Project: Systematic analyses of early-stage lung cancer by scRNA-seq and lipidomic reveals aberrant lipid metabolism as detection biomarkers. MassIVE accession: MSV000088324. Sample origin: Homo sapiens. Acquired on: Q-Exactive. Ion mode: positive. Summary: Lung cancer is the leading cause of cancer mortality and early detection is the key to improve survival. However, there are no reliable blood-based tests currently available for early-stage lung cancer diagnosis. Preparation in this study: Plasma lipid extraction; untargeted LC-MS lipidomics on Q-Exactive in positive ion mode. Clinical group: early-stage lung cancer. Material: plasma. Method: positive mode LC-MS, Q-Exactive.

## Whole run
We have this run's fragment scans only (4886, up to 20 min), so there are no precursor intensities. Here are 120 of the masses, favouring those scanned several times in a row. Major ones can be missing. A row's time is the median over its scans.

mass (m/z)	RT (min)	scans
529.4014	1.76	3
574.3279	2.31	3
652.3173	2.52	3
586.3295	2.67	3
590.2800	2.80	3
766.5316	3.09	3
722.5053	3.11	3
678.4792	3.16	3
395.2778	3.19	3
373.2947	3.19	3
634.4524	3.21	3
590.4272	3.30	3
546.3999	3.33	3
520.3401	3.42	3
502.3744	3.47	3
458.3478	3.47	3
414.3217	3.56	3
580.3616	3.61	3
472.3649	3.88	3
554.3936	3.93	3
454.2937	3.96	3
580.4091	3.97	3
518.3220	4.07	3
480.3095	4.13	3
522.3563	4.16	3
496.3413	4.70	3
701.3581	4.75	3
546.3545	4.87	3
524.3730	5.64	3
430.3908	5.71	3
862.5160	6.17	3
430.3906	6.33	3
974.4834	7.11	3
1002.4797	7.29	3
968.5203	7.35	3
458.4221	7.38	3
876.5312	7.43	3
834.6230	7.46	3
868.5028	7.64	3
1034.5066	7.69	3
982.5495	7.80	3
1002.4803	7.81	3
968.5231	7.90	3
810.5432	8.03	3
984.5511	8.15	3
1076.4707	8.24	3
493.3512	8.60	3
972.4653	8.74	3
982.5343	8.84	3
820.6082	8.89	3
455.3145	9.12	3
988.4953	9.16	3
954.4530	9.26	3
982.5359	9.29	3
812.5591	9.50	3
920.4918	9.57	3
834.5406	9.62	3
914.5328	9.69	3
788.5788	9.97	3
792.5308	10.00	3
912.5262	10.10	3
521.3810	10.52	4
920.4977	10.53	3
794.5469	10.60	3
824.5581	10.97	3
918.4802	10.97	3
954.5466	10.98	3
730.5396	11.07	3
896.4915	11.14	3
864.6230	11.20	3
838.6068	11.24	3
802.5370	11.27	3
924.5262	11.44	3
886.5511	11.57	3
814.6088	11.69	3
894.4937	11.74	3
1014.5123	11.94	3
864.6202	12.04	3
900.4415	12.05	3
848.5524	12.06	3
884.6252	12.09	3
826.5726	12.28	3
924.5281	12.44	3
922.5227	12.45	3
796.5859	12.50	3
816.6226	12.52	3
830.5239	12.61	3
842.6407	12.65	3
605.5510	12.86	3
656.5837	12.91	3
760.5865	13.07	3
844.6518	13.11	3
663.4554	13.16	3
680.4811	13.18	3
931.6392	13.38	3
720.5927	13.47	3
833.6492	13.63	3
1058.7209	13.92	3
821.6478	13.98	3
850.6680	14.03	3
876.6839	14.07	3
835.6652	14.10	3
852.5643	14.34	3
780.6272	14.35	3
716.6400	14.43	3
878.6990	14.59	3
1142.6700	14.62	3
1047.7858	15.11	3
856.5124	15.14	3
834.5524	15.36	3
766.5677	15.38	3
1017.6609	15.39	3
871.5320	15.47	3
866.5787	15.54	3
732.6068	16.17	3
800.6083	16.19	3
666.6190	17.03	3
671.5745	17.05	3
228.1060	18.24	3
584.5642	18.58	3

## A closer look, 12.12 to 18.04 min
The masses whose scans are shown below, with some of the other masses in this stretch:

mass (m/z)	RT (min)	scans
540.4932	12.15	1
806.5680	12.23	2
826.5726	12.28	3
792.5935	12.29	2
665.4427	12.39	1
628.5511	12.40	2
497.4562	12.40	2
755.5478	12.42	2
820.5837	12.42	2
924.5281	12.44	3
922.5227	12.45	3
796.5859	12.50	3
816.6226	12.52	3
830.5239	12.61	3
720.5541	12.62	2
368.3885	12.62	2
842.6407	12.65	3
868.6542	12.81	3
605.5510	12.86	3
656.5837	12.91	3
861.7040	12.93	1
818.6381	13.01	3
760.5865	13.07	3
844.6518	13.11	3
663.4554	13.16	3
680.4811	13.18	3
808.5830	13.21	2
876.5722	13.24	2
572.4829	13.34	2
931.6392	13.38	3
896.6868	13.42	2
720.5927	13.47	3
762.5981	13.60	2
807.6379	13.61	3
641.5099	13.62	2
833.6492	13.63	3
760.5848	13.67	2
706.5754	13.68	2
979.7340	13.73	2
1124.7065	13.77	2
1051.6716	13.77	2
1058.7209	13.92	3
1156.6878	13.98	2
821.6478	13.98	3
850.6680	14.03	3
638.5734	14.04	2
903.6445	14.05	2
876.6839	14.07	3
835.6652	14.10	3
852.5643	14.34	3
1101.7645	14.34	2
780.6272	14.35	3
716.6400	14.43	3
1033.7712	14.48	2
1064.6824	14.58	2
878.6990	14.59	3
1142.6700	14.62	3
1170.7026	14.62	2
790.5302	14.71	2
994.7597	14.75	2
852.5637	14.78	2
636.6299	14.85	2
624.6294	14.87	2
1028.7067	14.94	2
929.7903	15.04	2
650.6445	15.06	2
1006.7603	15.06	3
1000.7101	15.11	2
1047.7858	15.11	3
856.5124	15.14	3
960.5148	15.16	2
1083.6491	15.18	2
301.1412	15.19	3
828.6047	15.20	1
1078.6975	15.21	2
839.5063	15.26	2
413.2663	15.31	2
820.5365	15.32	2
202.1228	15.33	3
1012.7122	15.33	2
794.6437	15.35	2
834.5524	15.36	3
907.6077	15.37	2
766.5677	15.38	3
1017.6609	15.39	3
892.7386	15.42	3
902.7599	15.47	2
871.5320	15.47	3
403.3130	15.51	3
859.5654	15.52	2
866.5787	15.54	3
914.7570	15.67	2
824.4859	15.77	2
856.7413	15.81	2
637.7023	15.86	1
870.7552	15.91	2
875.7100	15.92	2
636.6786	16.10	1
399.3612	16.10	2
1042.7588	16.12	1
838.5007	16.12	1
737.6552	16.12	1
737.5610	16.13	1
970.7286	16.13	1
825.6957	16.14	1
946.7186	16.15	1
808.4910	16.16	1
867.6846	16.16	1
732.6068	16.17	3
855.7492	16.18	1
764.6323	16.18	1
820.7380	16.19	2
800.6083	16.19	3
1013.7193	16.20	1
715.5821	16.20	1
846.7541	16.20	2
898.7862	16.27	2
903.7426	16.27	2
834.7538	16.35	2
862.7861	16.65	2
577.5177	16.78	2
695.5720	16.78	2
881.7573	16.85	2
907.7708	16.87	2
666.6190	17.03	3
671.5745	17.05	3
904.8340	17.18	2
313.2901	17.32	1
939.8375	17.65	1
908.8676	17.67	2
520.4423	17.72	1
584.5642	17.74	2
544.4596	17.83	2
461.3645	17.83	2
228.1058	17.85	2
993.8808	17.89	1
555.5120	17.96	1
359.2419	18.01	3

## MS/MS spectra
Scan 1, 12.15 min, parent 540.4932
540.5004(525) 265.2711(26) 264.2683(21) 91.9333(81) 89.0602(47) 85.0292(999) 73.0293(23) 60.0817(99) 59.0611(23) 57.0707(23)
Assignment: By mass alone: 85.0292 C4H5O2+, 60.0817 C3H10N+. Often a marker: 85.0292 (the acylcarnitine marker); isomers are possible. No confident formula. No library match.

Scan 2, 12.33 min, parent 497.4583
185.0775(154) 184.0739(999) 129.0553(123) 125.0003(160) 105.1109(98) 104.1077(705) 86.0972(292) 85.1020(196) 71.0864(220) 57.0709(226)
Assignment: By mass alone: 104.1077 C5H14NO+, 86.0972 C5H12N+, 85.1020 C6H13+, 71.0864 C5H11+, 57.0709 C4H9+. Often a marker: 104.1077 (choline); isomers are possible. No confident formula. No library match.

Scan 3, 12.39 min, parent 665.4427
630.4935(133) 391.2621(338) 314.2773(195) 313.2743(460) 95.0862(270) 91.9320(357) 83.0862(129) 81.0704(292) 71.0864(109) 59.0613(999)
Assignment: By mass alone: 95.0862 C7H11+, 83.0862 C6H11+, 81.0704 C6H9+, 71.0864 C5H11+, 59.0613 C2H7N2+. No confident formula. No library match.

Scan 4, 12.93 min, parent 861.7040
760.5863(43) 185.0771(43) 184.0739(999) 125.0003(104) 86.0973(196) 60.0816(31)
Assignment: Ion C48H98N2O8P+, likely [M+NH4]+ of C48H94NO8P; structure open.
Peaks:
  m/z 86.0973 C5H12N+
  m/z 125.0003 C2H6O4P+
  m/z 184.0739 C5H15NO4P+
  m/z 760.5863 C42H83NO8P+

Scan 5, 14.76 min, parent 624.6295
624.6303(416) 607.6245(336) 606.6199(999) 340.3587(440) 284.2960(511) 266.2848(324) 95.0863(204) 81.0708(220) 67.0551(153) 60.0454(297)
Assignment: C40H81NO3, [M+H]+: Cer 40:0;O2 or an isomer (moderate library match).
Peaks:
  m/z 95.0863 C7H11+
  m/z 266.2848 C18H36N+
  m/z 284.2960 C18H38NO+
  m/z 340.3587 C22H46NO+
  m/z 606.6199 C40H80NO2+
  m/z 624.6303 C40H82NO3+ (precursor)

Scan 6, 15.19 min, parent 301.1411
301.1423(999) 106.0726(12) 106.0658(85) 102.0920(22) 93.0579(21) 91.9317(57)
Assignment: Ion formula probably C16H22NaO4+. This scan alone may not settle the call.

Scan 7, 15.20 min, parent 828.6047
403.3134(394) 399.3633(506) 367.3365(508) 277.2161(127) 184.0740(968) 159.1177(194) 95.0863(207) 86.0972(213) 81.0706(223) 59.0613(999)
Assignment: By mass alone: 159.1177 C12H15+, 95.0863 C7H11+, 86.0972 C5H12N+, 81.0706 C6H9+, 59.0613 C2H7N2+. No confident formula. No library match.

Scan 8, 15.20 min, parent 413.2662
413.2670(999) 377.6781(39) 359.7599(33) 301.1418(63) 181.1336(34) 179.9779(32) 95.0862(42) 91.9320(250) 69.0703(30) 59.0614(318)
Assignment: Ion formula C24H38NaO4+; adduct and structure open. This scan alone may not settle the call.

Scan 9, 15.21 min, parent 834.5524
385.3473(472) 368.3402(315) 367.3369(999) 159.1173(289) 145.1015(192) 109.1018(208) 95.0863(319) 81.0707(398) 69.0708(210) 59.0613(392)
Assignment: By mass alone: 109.1018 C8H13+, 95.0863 C7H11+, 81.0707 C6H9+, 69.0708 C5H9+, 59.0613 C2H7N2+. No confident formula. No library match.

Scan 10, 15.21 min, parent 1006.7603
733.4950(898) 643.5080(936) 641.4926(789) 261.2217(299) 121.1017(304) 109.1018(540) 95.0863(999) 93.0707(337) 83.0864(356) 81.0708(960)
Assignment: By mass alone: 121.1017 C9H13+, 109.1018 C8H13+, 95.0863 C7H11+, 93.0707 C7H9+, 83.0864 C6H11+, 81.0708 C6H9+. No confident formula. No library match.

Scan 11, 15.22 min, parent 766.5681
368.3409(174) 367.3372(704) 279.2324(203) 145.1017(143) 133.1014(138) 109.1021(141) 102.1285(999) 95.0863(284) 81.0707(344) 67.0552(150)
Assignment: By mass alone: 145.1017 C11H13+, 109.1021 C8H13+, 102.1285 C6H16N+, 95.0863 C7H11+, 81.0707 C6H9+, 67.0552 C5H7+. No confident formula. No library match.

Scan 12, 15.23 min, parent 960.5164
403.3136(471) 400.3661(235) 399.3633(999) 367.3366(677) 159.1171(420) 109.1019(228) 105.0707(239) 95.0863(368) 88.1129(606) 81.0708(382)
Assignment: By mass alone: 109.1019 C8H13+, 105.0707 C8H9+, 95.0863 C7H11+, 88.1129 C5H14N+, 81.0708 C6H9+. No confident formula. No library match.

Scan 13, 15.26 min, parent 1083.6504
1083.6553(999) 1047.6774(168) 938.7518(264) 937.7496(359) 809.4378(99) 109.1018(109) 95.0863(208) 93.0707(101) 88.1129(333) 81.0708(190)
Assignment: Losses from the precursor: HCl to 1047.6774. By mass alone: 109.1018 C8H13+, 95.0863 C7H11+, 93.0707 C7H9+, 88.1129 C5H14N+, 81.0708 C6H9+. No confident formula. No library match.

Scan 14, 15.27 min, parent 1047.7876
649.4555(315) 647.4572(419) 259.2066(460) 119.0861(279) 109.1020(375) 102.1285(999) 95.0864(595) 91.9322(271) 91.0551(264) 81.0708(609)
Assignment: By mass alone: 119.0861 C9H11+, 109.1020 C8H13+, 102.1285 C6H16N+, 95.0864 C7H11+, 91.0551 C7H7+, 81.0708 C6H9+. Often a marker: 91.0551 (benzyl or tropylium); isomers are possible. No confident formula. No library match.

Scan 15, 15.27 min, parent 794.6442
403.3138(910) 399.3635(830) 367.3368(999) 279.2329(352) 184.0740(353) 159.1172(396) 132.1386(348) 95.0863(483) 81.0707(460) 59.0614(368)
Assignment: By mass alone: 132.1386 C7H18NO+, 95.0863 C7H11+, 81.0707 C6H9+, 59.0614 C2H7N2+. No confident formula. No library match.

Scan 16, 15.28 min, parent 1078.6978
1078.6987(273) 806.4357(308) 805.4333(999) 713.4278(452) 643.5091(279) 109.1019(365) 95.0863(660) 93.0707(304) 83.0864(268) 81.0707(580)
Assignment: By mass alone: 109.1019 C8H13+, 95.0863 C7H11+, 93.0707 C7H9+, 83.0864 C6H11+, 81.0707 C6H9+. No confident formula. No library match.

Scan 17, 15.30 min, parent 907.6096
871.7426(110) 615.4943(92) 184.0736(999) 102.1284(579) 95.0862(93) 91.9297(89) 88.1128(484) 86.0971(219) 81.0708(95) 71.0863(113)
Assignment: By mass alone: 102.1284 C6H16N+, 95.0862 C7H11+, 88.1128 C5H14N+, 86.0971 C5H12N+, 81.0708 C6H9+, 71.0863 C5H11+. No confident formula. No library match.

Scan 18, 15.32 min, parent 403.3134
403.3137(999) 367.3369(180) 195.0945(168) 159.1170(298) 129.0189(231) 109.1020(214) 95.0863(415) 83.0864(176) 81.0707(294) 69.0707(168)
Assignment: Losses from the precursor: HCl to 367.3369. By mass alone: 109.1020 C8H13+, 95.0863 C7H11+, 83.0864 C6H11+, 81.0707 C6H9+, 69.0707 C5H9+. No confident formula. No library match.

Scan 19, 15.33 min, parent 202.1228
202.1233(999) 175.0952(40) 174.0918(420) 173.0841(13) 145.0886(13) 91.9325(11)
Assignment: [M+H]+ of C13H15NO; best candidate, uncertain: 6-ethoxy-2,4-dimethylquinoline, CCOc1ccc2nc(C)cc(C)c2c1.
Possible structures for C13H15NO [M+H]+ (probability):
  6-ethoxy-2,4-dimethylquinoline, CCOc1ccc2nc(C)cc(C)c2c1 0.66
  something else 0.34
Peaks:
  m/z 174.0918 C11H12NO+
  m/z 202.1233 C13H16NO+ (precursor)

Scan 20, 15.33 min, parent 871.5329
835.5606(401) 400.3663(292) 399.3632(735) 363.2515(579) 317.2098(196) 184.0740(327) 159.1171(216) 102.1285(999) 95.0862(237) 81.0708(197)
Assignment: Losses from the precursor: HCl to 835.5606. By mass alone: 102.1285 C6H16N+, 95.0862 C7H11+, 81.0708 C6H9+. No confident formula. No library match.

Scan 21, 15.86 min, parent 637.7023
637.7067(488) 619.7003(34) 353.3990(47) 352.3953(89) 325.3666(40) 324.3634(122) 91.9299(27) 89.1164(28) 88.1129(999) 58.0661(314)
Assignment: By mass alone: 88.1129 C5H14N+, 58.0661 C3H8N+. Formula candidates: C42H89N2O+, score 0.15. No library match.

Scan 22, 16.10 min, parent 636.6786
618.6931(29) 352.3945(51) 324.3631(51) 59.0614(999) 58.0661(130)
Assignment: Formula candidates: C41H86N3O+, score 0.73. Top candidate: [M+H]+ of C41H85N3O. Assuming C41H86N3O+: fragment formulas: 352.3945 C24H50N+, 324.3631 C22H46N+, 59.0614 C2H7N2+, 58.0661 C3H8N+. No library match.

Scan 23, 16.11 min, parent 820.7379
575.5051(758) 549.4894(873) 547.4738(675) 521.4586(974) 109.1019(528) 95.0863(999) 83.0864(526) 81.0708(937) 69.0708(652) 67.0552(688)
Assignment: triacylglycerol; TG 48:2; C51H94O6; [M+NH4]+. Sum composition; the individual chains are not resolved.
Peaks:
  m/z 67.0552 C5H7+
  m/z 69.0708 C5H9+
  m/z 81.0708 C6H9+
  m/z 83.0864 C6H11+
  m/z 95.0863 C7H11+
  m/z 109.1019 C8H13+
  m/z 521.4586 C33H61O4+
  m/z 547.4738 C35H63O4+
  m/z 549.4894 C35H65O4+
  m/z 575.5051 C37H67O4+

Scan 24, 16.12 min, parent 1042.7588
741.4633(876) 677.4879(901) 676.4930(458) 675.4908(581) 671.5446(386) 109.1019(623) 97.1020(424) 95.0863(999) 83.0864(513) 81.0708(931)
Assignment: By mass alone: 109.1019 C8H13+, 97.1020 C7H13+, 95.0863 C7H11+, 83.0864 C6H11+, 81.0708 C6H9+. No confident formula. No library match.

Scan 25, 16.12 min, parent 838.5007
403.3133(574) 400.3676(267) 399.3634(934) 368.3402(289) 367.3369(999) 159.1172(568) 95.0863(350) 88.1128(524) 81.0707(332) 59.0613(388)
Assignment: By mass alone: 95.0863 C7H11+, 88.1128 C5H14N+, 81.0707 C6H9+, 59.0613 C2H7N2+. No confident formula. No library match.

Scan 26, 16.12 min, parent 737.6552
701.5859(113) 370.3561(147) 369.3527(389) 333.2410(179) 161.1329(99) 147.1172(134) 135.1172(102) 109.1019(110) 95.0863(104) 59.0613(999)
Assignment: Ion formula probably C48H85N2O3+. Another ion of the same compound would help confirm this.
Peaks:
  m/z 59.0613 C2H7N2+
  m/z 95.0863 C7H11+
  m/z 109.1019 C8H13+
  m/z 135.1172 C10H15+
  m/z 147.1172 C11H15+
  m/z 161.1329 C12H17+

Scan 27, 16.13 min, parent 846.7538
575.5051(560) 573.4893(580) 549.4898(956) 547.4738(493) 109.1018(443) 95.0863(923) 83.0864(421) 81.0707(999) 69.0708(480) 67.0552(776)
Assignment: Lipid: TG 50:3 (C53H96O6, [M+NH4]+).
Peaks:
  m/z 67.0552 C5H7+
  m/z 69.0708 C5H9+
  m/z 81.0707 C6H9+
  m/z 83.0864 C6H11+
  m/z 95.0863 C7H11+
  m/z 109.1018 C8H13+
  m/z 547.4738 C35H63O4+
  m/z 549.4898 C35H65O4+
  m/z 573.4893 C37H65O4+
  m/z 575.5051 C37H67O4+

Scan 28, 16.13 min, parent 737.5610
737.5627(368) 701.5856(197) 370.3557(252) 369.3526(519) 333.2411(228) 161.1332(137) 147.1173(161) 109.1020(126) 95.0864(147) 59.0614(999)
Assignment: Losses from the precursor: HCl to 701.5856. By mass alone: 161.1332 C12H17+, 147.1173 C11H15+, 109.1020 C8H13+, 95.0864 C7H11+, 59.0614 C2H7N2+. No confident formula. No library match.

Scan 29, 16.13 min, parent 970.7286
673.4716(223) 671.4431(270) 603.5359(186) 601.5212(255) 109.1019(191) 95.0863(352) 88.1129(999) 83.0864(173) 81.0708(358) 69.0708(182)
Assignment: By mass alone: 109.1019 C8H13+, 95.0863 C7H11+, 88.1129 C5H14N+, 83.0864 C6H11+, 81.0708 C6H9+, 69.0708 C5H9+. No confident formula. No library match.

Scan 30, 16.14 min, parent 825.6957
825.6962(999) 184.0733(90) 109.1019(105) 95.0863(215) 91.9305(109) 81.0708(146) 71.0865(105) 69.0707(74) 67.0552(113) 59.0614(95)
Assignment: Appears at about the same time as scan 23, and the two masses fit one molecule, C51H94O6, as [M+NH4]+ there and [M+Na]+ here. From this scan alone: By mass alone: 109.1019 C8H13+, 95.0863 C7H11+, 81.0708 C6H9+, 71.0865 C5H11+, 69.0707 C5H9+, 67.0552 C5H7+, 59.0614 C2H7N2+. No confident formula. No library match.

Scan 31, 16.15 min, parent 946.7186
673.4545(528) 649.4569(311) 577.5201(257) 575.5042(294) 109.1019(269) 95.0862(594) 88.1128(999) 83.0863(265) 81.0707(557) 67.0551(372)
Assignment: Ion formula probably C52H100NO13+. This spectrum alone may not be enough to confirm it.
Peaks:
  m/z 67.0551 C5H7+
  m/z 81.0707 C6H9+
  m/z 83.0863 C6H11+
  m/z 88.1128 C5H14N+
  m/z 95.0862 C7H11+
  m/z 109.1019 C8H13+
  m/z 575.5042 C37H67O4+
  m/z 577.5201 C37H69O4+
  m/z 649.4569 C34H65O11+
  m/z 673.4545 C36H65O11+

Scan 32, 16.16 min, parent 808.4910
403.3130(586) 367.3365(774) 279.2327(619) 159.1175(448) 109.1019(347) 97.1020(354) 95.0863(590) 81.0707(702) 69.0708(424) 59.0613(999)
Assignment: By mass alone: 159.1175 C12H15+, 109.1019 C8H13+, 97.1020 C7H13+, 95.0863 C7H11+, 81.0707 C6H9+, 69.0708 C5H9+, 59.0613 C2H7N2+. No confident formula. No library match.

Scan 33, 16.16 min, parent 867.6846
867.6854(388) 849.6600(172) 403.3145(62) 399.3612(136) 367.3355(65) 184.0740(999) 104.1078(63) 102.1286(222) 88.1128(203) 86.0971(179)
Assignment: Comes out with scan 27, and together they fit one molecule, C53H96O6, as [M+NH4]+ there and [M+K]+ here. Going by this scan only: By mass alone: 104.1078 C5H14NO+, 102.1286 C6H16N+, 88.1128 C5H14N+, 86.0971 C5H12N+. No confident formula. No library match.

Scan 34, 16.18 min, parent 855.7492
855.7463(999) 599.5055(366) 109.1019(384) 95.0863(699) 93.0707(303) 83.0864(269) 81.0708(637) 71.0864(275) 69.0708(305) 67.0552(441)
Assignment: By mass alone: 109.1019 C8H13+, 95.0863 C7H11+, 93.0707 C7H9+, 83.0864 C6H11+, 81.0708 C6H9+, 71.0864 C5H11+, 69.0708 C5H9+, 67.0552 C5H7+. No confident formula. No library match.

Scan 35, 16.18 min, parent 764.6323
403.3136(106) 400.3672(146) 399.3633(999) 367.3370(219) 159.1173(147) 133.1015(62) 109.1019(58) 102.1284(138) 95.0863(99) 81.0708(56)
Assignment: By mass alone: 109.1019 C8H13+, 102.1284 C6H16N+, 95.0863 C7H11+, 81.0708 C6H9+. No confident formula. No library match.

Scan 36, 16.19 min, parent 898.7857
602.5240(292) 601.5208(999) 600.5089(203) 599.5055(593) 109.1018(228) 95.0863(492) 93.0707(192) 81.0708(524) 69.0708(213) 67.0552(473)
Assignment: [M+NH4]+ of TG 54:5, C57H100O6 (rule-based lipid annotation).
Peaks:
  m/z 67.0552 C5H7+
  m/z 69.0708 C5H9+
  m/z 81.0708 C6H9+
  m/z 93.0707 C7H9+
  m/z 95.0863 C7H11+
  m/z 109.1018 C8H13+
  m/z 599.5055 C39H67O4+
  m/z 601.5208 C39H69O4+

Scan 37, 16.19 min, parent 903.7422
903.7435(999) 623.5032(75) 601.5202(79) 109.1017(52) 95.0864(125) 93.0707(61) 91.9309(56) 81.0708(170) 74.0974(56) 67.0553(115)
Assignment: Appears at about the same time as scan 36, and the two masses fit one molecule, C57H100O6, as [M+NH4]+ there and [M+Na]+ here. So this ion is probably C57H100NaO6+.
Peaks:
  m/z 67.0553 C5H7+
  m/z 81.0708 C6H9+
  m/z 93.0707 C7H9+
  m/z 95.0864 C7H11+
  m/z 109.1017 C8H13+
  m/z 903.7435 C57H100NaO6+ (precursor)

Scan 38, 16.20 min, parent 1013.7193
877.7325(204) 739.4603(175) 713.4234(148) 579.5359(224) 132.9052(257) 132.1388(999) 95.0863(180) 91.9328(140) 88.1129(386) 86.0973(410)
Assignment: By mass alone: 132.1388 C7H18NO+, 95.0863 C7H11+, 88.1129 C5H14N+, 86.0973 C5H12N+. Often a marker: 86.0973 (leucine or isoleucine immonium); isomers are possible. No confident formula. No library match.

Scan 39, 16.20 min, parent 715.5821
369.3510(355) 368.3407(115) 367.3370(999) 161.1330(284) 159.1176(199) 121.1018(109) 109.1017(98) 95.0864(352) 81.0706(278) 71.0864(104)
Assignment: Ion formula probably C47H80KO2+.
Peaks:
  m/z 71.0864 C5H11+
  m/z 81.0706 C6H9+
  m/z 95.0864 C7H11+
  m/z 109.1017 C8H13+
  m/z 121.1018 C9H13+
  m/z 159.1176 C12H15+
  m/z 161.1330 C12H17+
  m/z 367.3370 C27H43+
  m/z 369.3510 C27H45+

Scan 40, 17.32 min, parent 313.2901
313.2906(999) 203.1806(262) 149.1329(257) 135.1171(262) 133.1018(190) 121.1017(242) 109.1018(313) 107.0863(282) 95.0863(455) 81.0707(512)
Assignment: Ion formula probably C23H37+. This scan alone may not settle the call.
Peaks:
  m/z 81.0707 C6H9+
  m/z 95.0863 C7H11+
  m/z 107.0863 C8H11+
  m/z 109.1018 C8H13+
  m/z 121.1017 C9H13+
  m/z 133.1018 C10H13+
  m/z 135.1171 C10H15+
  m/z 149.1329 C11H17+
  m/z 203.1806 C15H23+
  m/z 313.2906 C23H37+ (precursor)

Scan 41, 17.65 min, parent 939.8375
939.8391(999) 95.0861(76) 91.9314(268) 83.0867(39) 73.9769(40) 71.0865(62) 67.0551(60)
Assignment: Ion formula probably C56H111N2O8+. This scan alone may not settle the call.

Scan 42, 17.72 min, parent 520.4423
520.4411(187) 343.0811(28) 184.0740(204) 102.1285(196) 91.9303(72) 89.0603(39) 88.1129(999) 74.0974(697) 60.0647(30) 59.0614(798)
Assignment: By mass alone: 102.1285 C6H16N+, 88.1129 C5H14N+, 74.0974 C4H12N+, 59.0614 C2H7N2+. No confident formula. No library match.

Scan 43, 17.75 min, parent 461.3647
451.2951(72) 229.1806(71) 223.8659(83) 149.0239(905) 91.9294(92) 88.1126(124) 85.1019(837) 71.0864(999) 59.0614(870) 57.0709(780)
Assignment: [M+H]+ of C29H48O4; a weak lead is CC(C)CCCCCCCCOC(=O)c1ccccc1C(=O)OCCCCCCCC(C)C or something close to it.
Possible structures for C29H48O4 [M+H]+ (probability):
  CC(C)CCCCCCCCOC(=O)c1ccccc1C(=O)OCCCCCCCC(C)C 0.08
  1-O-decyl 2-O-undecyl benzene-1,2-dicarboxylate, CCCCCCCCCCCOC(=O)c1ccccc1C(=O)OCCCCCCCCCC 0.08
  CC(C)CCCCCCCCCCOC(=O)c1ccccc1C(=O)OCCCCCC(C)C 0.05
  1-O-decyl 2-O-(9-methyldecyl) benzene-1,2-dicarboxylate, CCCCCCCCCCOC(=O)c1ccccc1C(=O)OCCCCCCCCC(C)C 0.04
  2-O-(8-methylnonyl) 1-O-undecyl benzene-1,2-dicarboxylate, CCCCCCCCCCCOC(=O)c1ccccc1C(=O)OCCCCCCCC(C)C 0.03
  something else 0.72
Peaks:
  m/z 57.0709 C4H9+
  m/z 71.0864 C5H11+
  m/z 85.1019 C6H13+
  m/z 149.0239 C8H5O3+
  m/z 229.1806 C13H25O3+

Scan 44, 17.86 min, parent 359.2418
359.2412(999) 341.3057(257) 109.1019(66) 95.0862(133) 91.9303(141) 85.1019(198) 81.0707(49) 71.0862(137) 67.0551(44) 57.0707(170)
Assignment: Ion C17H36NaO6+, likely [M+Na]+ of C17H36O6; structure open. Likely class: Organooxygen compounds. Another ion of the same compound would help confirm this.
Peaks:
  m/z 57.0707 C4H9+
  m/z 67.0551 C5H7+
  m/z 71.0862 C5H11+
  m/z 81.0707 C6H9+
  m/z 85.1019 C6H13+
  m/z 95.0862 C7H11+
  m/z 109.1019 C8H13+
  m/z 359.2412 C17H36NaO6+ (precursor)

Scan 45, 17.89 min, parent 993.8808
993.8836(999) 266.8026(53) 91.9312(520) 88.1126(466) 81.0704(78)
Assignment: Ion formula C63H118NaO6+; adduct and structure open. Another ion of the same compound would help confirm this.

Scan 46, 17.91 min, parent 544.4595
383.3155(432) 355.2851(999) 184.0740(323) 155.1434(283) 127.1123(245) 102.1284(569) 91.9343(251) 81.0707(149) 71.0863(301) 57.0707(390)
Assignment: Formula candidates: C31H62NO6+, score 0.67. Assuming C31H62NO6+: peaks explained: 383.3155 C23H43O4+, 355.2851 C21H39O4+, 155.1434 C10H19O+, 127.1123 C8H15O+, 81.0707 C6H9+, 71.0863 C5H11+, 57.0707 C4H9+. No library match.

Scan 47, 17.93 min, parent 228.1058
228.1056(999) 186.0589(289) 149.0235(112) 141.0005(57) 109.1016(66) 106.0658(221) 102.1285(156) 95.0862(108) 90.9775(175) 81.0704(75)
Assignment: Losses from the precursor: C3H6 to 186.0589. By mass alone: 109.1016 C8H13+, 106.0658 C7H8N+, 102.1285 C6H16N+, 95.0862 C7H11+, 81.0704 C6H9+. No confident formula. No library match.

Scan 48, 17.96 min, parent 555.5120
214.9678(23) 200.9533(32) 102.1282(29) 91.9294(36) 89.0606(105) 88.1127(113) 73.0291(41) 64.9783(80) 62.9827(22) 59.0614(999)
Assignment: Formula candidates: C33H67N2O4+, score 0.61. Top candidate: [M+H]+ of C33H66N2O4. Assuming C33H67N2O4+: fragment formulas: 88.1127 C5H14N+, 73.0291 C3H5O2+, 59.0614 C2H7N2+. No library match.

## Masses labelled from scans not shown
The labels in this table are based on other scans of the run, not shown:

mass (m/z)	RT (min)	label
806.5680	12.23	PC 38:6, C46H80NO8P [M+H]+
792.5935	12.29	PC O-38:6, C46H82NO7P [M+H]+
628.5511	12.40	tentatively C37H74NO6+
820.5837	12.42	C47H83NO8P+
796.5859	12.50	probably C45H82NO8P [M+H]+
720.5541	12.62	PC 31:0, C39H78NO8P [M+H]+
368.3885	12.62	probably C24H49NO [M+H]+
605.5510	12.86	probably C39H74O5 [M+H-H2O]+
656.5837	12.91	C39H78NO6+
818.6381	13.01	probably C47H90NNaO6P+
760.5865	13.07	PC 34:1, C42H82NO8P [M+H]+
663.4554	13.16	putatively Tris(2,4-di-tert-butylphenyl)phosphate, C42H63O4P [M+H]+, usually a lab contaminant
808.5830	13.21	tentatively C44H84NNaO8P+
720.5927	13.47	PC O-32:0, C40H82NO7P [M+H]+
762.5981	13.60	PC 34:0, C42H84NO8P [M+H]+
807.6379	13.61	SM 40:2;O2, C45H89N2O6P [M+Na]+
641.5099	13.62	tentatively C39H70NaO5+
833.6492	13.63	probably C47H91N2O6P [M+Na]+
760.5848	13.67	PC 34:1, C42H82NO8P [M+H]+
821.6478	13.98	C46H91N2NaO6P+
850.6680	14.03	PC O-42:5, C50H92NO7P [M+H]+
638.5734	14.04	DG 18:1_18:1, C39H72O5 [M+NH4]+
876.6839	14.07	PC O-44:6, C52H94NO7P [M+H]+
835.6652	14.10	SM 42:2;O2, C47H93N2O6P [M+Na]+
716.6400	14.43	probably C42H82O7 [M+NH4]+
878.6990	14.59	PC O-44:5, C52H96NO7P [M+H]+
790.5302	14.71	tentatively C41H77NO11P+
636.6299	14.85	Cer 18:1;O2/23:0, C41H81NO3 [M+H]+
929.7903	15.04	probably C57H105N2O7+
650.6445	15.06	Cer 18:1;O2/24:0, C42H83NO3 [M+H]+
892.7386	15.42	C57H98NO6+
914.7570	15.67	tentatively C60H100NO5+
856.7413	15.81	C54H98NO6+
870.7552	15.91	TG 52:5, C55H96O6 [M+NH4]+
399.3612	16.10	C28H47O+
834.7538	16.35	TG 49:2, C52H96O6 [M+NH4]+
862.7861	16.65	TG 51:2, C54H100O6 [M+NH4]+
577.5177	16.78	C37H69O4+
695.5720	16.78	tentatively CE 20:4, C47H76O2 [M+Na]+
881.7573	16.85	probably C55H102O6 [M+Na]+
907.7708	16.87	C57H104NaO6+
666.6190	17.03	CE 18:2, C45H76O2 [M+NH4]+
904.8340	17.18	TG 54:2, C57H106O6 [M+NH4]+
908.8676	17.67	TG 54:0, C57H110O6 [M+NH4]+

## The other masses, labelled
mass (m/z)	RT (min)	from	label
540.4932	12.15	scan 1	unknown
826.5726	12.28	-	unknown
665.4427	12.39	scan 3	unknown
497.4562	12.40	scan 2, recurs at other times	unknown (perhaps background, or a peak's tail)
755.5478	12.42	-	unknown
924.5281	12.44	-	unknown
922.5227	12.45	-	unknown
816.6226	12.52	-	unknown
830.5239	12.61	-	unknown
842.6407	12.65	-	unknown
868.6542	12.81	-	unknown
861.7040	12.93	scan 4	probably C48H94NO8P [M+NH4]+
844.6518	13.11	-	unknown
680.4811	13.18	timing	probably [M+NH4]+ of the molecule that gives 663.4554 (putatively Tris(2,4-di-tert-butylphenyl)phosphate), usually a lab contaminant
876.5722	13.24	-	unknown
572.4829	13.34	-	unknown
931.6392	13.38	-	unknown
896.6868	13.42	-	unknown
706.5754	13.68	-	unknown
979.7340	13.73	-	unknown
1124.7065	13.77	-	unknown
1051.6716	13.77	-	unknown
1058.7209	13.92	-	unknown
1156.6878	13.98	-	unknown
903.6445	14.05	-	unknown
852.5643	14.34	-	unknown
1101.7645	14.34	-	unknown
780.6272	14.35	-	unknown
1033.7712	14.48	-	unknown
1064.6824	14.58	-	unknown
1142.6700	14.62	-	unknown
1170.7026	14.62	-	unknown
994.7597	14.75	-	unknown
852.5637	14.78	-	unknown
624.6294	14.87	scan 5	tentatively Cer 40:0;O2 or an isomer, C40H81NO3 [M+H]+
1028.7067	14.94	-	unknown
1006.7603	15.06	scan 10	unknown
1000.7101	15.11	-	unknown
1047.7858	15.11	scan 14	unknown
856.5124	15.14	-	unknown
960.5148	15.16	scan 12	unknown
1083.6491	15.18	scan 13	unknown
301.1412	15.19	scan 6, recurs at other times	tentatively C16H22NaO4+ (perhaps background, or a peak's tail)
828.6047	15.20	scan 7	unknown
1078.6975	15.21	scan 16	unknown
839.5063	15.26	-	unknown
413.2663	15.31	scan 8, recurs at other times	probably C24H38NaO4+ (perhaps background, or a peak's tail)
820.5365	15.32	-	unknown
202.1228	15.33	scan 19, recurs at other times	tentatively 6-ethoxy-2,4-dimethylquinoline, C13H15NO [M+H]+ (perhaps background, or a peak's tail)
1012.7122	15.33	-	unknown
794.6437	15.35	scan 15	unknown
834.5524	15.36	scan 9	unknown
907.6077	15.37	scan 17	unknown
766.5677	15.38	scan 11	unknown
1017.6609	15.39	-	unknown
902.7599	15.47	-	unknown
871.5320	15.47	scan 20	unknown
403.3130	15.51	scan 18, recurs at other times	unknown (perhaps background, or a peak's tail)
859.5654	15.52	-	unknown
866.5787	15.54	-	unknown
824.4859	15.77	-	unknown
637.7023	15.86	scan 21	unknown
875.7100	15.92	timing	probably [M+Na]+ of the molecule that gives 870.7552 (TG 52:5)
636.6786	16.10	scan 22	unknown
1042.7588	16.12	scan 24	unknown
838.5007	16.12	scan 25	unknown
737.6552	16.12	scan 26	tentatively C48H85N2O3+
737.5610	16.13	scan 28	unknown
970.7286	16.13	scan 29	unknown
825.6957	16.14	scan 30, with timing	probably [M+Na]+ of the molecule that gives 820.7380 (TG 48:2)
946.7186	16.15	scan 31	tentatively C52H100NO13+
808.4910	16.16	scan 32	unknown
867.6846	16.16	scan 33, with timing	probably [M+K]+ of the molecule that gives 846.7541 (TG 50:3)
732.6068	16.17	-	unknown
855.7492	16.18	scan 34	unknown
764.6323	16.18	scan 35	unknown
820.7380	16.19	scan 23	TG 48:2, C51H94O6 [M+NH4]+
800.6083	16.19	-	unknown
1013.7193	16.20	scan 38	unknown
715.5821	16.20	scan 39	tentatively C47H80KO2+
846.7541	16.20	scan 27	TG 50:3, C53H96O6 [M+NH4]+
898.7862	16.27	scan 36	TG 54:5, C57H100O6 [M+NH4]+
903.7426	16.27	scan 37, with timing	probably [M+Na]+ of the molecule that gives 898.7862 (TG 54:5)
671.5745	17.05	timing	probably [M+Na]+ of the molecule that gives 666.6190 (CE 18:2)
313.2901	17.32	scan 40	tentatively C23H37+
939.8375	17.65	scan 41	tentatively C56H111N2O8+
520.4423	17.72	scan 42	unknown
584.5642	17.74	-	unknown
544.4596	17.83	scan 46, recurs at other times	unknown (perhaps background, or a peak's tail)
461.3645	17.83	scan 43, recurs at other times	tentatively CC(C)CCCCCCCCOC(=O)c1ccccc1C(=O)OCCCCCCCC(C)C or an isomer, C29H48O4 [M+H]+, usually a lab contaminant (perhaps background, or a peak's tail)
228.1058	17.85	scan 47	unknown
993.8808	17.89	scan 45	probably C63H118NaO6+
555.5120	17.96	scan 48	unknown
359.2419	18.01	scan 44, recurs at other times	probably C17H36O6 [M+Na]+ (perhaps background, or a peak's tail)

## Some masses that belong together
- At 13.16 min, 2 masses probably come from one molecule, putatively Tris(2,4-di-tert-butylphenyl)phosphate (C42H63O4P), usually a lab contaminant: 663.4554 [M+H]+ and 680.4811 [M+NH4]+.
- At 15.91 min, 2 masses probably come from one molecule, TG 52:5 (C55H96O6): 870.7552 [M+NH4]+ and 875.7100 [M+Na]+.
- At 16.19 min, 2 masses probably come from one molecule, TG 48:2 (C51H94O6): 820.7380 [M+NH4]+ and 825.6957 [M+Na]+.
- At 16.20 min, 2 masses probably come from one molecule, TG 50:3 (C53H96O6): 846.7541 [M+NH4]+ and 867.6846 [M+K]+.
- At 16.27 min, 2 masses probably come from one molecule, TG 54:5 (C57H100O6): 898.7862 [M+NH4]+ and 903.7426 [M+Na]+.
- At 17.03 min, 2 masses probably come from one molecule, CE 18:2 (C45H76O2): 666.6190 [M+NH4]+ and 671.5745 [M+Na]+.